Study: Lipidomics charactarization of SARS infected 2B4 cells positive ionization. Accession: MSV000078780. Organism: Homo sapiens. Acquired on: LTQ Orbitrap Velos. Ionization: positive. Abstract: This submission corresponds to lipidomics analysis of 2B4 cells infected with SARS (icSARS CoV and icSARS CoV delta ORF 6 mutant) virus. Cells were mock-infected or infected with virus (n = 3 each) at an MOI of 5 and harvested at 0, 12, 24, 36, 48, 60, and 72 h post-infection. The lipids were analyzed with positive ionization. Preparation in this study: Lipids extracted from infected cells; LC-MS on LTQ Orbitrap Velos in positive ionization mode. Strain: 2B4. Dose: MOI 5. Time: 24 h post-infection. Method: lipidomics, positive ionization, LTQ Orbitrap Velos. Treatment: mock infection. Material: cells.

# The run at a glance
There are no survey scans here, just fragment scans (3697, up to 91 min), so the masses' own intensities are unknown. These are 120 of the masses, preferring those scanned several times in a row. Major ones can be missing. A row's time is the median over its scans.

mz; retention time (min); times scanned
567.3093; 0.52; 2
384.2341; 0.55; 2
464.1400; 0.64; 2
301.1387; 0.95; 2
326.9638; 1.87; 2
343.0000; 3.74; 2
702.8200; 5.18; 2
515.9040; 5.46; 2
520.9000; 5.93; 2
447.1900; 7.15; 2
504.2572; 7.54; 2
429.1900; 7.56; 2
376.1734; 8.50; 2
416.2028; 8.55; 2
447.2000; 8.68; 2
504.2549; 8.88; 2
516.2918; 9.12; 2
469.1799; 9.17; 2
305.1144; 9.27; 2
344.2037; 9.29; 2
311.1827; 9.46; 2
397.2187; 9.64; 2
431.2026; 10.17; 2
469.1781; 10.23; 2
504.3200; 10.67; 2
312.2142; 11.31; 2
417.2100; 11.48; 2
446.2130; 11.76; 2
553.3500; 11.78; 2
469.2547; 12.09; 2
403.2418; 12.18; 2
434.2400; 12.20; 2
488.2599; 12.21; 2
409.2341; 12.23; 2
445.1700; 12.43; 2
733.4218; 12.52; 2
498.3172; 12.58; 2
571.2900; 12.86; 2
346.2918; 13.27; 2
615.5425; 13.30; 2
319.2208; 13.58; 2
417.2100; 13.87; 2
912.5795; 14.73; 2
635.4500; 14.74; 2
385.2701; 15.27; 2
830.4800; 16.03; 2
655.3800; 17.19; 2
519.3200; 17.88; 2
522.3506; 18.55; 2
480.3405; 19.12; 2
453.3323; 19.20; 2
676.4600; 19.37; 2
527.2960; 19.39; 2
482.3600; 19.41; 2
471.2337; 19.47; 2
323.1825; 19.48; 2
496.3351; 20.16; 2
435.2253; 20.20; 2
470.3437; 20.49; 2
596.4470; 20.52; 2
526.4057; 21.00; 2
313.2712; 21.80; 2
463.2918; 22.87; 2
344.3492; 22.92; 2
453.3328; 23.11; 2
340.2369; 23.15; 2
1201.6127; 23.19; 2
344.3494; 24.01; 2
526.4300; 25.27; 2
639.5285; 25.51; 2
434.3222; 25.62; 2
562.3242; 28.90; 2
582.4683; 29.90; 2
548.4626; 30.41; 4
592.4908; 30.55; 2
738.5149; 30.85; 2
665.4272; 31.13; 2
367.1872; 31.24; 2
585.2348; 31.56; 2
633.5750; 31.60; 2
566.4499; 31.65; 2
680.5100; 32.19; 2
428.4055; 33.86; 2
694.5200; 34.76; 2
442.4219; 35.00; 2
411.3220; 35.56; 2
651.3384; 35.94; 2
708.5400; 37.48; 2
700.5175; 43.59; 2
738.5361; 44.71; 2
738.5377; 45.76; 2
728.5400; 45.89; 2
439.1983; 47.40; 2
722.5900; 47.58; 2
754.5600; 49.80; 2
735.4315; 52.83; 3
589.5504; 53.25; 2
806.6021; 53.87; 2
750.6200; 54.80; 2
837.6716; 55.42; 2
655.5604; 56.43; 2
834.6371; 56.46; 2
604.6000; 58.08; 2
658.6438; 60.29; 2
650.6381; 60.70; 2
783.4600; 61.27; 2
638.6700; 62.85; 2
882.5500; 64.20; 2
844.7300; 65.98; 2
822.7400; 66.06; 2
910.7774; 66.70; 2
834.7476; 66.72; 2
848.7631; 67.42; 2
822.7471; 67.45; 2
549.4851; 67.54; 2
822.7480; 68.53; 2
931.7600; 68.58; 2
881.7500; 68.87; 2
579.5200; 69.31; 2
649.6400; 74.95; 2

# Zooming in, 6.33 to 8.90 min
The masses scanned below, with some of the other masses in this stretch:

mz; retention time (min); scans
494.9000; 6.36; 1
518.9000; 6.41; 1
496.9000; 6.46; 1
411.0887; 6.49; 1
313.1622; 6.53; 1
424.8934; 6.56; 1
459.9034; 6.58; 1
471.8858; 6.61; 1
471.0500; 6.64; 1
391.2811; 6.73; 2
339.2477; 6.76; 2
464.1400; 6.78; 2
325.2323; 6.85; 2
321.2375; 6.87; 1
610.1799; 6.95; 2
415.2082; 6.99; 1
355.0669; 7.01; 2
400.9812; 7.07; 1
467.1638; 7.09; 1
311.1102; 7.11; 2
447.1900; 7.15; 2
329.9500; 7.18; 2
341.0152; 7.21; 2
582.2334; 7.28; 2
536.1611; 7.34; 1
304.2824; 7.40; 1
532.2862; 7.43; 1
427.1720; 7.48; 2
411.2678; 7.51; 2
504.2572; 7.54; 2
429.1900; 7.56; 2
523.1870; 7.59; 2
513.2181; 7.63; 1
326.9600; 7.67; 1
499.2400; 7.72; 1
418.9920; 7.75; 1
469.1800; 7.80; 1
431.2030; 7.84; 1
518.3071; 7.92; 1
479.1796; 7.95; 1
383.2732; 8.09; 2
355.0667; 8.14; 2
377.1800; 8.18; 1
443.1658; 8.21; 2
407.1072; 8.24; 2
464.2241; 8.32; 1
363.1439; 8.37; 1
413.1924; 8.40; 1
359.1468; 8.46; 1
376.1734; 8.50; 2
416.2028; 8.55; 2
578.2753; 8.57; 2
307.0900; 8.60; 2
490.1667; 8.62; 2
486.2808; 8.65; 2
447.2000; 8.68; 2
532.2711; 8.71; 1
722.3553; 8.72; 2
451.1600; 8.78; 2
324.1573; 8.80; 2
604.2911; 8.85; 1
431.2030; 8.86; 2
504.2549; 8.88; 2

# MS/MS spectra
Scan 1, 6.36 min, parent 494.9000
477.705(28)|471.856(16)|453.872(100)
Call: Likely inorganic or metal-containing ion.

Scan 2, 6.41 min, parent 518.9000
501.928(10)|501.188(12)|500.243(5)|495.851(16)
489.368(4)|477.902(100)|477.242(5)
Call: Likely inorganic or metal-containing ion. This scan alone may not settle the call.

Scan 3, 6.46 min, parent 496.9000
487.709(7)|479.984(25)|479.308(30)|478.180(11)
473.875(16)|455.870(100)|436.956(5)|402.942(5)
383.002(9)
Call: Likely inorganic or metal-containing ion. This scan alone may not settle the call.

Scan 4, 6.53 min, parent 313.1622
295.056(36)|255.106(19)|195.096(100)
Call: Tentative composition C16H25O6+. This scan alone may not settle the call. Some main peaks are unassigned, so the spectrum may be mixed.

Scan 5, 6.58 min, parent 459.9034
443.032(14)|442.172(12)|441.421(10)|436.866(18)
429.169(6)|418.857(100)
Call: Likely inorganic or metal-containing ion. This scan alone may not settle the call.

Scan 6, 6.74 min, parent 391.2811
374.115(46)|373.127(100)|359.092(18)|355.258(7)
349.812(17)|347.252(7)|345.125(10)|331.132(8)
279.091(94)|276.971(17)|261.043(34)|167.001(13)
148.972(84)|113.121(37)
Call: Tentative composition C24H39O4+. This scan alone may not settle the call. Some main peaks are unassigned, so the spectrum may be mixed.

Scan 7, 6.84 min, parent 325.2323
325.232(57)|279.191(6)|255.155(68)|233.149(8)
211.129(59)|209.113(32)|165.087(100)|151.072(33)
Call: Tentative formulas, best first: C17H34NaO4+ 0.19.

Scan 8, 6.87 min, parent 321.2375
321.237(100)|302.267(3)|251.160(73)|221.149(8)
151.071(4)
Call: Tentative composition C18H34NaO3+. This scan alone may not settle the call.
Peaks:
  m/z 321.237 C18H34NaO3+ (precursor)
  m/z 251.160 C13H24NaO3+ (loss of C5H10)
  m/z 221.149 C12H22NaO2+ (loss of C6H12O)
  m/z 151.071 C7H12NaO2+ (loss of C11H22O)

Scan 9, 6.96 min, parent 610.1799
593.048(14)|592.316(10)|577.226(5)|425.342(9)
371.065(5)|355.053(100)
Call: Likely siloxane background ion. This scan alone may not settle the call.

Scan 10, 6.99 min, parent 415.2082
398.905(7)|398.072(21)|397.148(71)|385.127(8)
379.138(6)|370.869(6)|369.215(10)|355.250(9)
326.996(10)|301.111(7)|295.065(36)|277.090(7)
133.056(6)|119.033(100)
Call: Tentative composition C24H31O6+. Some main peaks are unassigned, so the spectrum may be mixed.

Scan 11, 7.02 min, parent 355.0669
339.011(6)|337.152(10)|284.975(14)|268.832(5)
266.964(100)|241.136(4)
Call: Likely siloxane background ion. This scan alone may not settle the call.

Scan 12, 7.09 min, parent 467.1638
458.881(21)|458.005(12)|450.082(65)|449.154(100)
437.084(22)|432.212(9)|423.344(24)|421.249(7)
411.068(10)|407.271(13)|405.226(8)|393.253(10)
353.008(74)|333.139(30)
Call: Tentative composition C24H28NaO8+.

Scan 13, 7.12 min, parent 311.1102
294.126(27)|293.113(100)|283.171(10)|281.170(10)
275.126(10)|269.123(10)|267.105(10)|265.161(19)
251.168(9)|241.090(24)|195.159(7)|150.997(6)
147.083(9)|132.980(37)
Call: Tentative composition C16H15N4O3+. This scan alone may not settle the call. Some main peaks are unassigned, so the spectrum may be mixed.

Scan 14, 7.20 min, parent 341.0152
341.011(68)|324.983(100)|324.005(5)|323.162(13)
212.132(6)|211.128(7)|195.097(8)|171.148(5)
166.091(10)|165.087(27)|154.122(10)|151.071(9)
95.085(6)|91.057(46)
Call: Fragments with one fitting formula: 95.085 C7H11+.

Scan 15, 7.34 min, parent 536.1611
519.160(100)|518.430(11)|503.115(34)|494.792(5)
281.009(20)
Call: Likely siloxane background ion. This scan alone may not settle the call.

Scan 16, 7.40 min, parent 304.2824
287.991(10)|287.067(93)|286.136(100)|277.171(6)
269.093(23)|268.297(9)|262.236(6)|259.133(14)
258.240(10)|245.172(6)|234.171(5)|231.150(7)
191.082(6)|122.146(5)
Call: Tentative composition C17H38NO3+. Some main peaks are unassigned, so the spectrum may be mixed.

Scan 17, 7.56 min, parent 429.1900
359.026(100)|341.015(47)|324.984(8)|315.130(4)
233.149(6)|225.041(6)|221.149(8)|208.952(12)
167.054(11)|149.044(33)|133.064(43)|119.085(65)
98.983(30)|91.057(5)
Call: Likely metal adduct ion.

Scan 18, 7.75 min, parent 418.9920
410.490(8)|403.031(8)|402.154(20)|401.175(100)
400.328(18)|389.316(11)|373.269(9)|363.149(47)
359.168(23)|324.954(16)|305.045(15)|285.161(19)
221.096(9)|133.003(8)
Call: Likely inorganic or metal-containing ion. This scan alone may not settle the call.

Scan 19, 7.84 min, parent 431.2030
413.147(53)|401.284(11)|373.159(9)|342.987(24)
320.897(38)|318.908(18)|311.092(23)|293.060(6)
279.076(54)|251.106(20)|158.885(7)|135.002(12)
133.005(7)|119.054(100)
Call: Tentative composition C24H31O7+. This scan alone may not settle the call. Some main peaks are unassigned, so the spectrum may be mixed.

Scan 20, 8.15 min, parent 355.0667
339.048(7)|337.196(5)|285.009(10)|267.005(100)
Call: Likely siloxane background ion. This scan alone may not settle the call.

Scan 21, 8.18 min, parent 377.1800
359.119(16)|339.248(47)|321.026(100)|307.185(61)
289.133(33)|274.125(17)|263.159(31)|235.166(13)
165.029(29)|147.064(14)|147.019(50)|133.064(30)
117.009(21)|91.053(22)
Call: Fragments with one fitting formula: 91.053 C7H7+.

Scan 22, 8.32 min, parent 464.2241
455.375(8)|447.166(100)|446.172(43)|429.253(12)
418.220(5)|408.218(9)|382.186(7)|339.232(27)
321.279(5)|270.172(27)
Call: Tentative composition C24H34NO8+. This scan alone may not settle the call. Some main peaks are unassigned, so the spectrum may be mixed.

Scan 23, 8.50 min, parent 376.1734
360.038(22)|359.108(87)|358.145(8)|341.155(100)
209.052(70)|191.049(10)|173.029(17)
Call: Tentative composition C20H26NO6+. This scan alone may not settle the call. Some main peaks are unassigned, so the spectrum may be mixed.

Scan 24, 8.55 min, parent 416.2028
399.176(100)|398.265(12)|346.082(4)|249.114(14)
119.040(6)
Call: Tentative composition C23H30NO6+.
Peaks:
  m/z 399.176 C23H27O6+ (loss of NH3)
  m/z 249.114 C17H15NO+•

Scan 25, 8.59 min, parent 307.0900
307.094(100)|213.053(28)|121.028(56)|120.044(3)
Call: Tentative formulas, best first: C14H15N2O6+ 0.90. If right, neutral C14H14N2O6, [M+H]+. Assuming C14H15N2O6+: assigned product ions: 213.053 C13H9O3+, 121.028 C7H5O2+, 120.044 C7H6NO+.

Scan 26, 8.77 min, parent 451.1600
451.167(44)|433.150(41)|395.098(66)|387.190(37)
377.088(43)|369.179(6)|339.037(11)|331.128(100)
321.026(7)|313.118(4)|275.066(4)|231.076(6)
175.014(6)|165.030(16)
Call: Mass differences fit H2O to 433.150, C4H8 to 395.098. Tentative formulas, best first: C19H33O8P2+ 0.57. If right, neutral C19H32O8P2, [M+H]+. Assuming C19H33O8P2+: fragments: 433.150 C19H31O7P2+, 395.098 C15H25O8P2+, 377.088 C15H23O7P2+, 369.179 C19H30O5P+, 339.037 C11H17O8P2+, 321.026 C11H15O7P2+, 313.118 C15H22O5P+, 231.076 C10H16O4P+, 175.014 C6H8O4P+, 165.030 C5H10O4P+.

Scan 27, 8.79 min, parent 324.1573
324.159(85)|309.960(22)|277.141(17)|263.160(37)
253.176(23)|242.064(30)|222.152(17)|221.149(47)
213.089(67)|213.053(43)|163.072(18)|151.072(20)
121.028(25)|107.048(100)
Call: Tentative composition C20H22NO3+.

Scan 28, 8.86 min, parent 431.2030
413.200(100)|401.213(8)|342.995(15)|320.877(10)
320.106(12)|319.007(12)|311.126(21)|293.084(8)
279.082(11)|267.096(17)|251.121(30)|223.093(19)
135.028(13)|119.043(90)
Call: Tentative composition C24H31O7+. Some main peaks are unassigned, so the spectrum may be mixed.

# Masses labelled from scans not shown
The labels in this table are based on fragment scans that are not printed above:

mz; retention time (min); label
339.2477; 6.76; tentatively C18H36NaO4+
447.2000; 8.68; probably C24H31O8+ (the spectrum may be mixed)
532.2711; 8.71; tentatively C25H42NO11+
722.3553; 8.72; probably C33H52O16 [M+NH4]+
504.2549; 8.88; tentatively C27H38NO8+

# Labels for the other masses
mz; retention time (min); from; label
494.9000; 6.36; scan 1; probably an inorganic or metal-containing ion
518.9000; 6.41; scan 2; probably an inorganic or metal-containing ion
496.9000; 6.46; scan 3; probably an inorganic or metal-containing ion
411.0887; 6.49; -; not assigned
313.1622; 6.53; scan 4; tentatively C16H25O6+ (the spectrum may be mixed)
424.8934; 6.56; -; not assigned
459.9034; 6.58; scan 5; probably an inorganic or metal-containing ion
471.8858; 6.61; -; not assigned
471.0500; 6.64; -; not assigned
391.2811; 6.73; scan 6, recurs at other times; tentatively C24H39O4+ (the spectrum may be mixed) (perhaps background, or a peak's tail)
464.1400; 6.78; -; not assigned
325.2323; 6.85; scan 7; not assigned
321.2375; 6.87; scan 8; tentatively C18H34NaO3+
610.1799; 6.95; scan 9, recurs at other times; probably a siloxane background ion (perhaps background, or a peak's tail)
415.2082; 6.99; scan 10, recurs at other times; tentatively C24H31O6+ (the spectrum may be mixed) (perhaps background, or a peak's tail)
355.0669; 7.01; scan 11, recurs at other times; probably a siloxane background ion (perhaps background, or a peak's tail)
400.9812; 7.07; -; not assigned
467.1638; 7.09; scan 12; tentatively C24H28NaO8+
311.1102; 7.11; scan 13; tentatively C16H15N4O3+ (the spectrum may be mixed)
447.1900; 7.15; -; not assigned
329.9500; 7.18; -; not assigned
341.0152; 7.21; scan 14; not assigned
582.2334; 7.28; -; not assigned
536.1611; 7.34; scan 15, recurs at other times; probably a siloxane background ion (perhaps background, or a peak's tail)
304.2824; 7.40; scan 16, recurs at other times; tentatively C17H38NO3+ (the spectrum may be mixed) (perhaps background, or a peak's tail)
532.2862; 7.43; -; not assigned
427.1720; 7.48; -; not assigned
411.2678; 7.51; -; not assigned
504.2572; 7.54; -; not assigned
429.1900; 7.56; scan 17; probably a metal adduct ion
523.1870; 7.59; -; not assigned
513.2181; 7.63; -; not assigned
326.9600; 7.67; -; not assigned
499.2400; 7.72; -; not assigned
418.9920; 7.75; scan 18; probably an inorganic or metal-containing ion
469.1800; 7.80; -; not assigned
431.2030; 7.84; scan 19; tentatively C24H31O7+ (the spectrum may be mixed)
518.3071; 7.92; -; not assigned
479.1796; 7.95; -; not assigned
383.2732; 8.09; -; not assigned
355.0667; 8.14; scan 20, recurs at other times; probably a siloxane background ion (perhaps background, or a peak's tail)
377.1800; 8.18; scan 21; not assigned
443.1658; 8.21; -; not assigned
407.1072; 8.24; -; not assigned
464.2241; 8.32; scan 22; tentatively C24H34NO8+ (the spectrum may be mixed)
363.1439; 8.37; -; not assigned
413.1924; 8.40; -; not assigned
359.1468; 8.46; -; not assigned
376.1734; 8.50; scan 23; tentatively C20H26NO6+ (the spectrum may be mixed)
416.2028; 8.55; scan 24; tentatively C23H30NO6+
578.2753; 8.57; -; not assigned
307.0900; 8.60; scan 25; not assigned
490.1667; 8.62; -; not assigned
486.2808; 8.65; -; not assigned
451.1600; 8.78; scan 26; not assigned
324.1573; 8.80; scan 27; tentatively C20H22NO3+
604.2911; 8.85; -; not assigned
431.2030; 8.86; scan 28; tentatively C24H31O7+ (the spectrum may be mixed)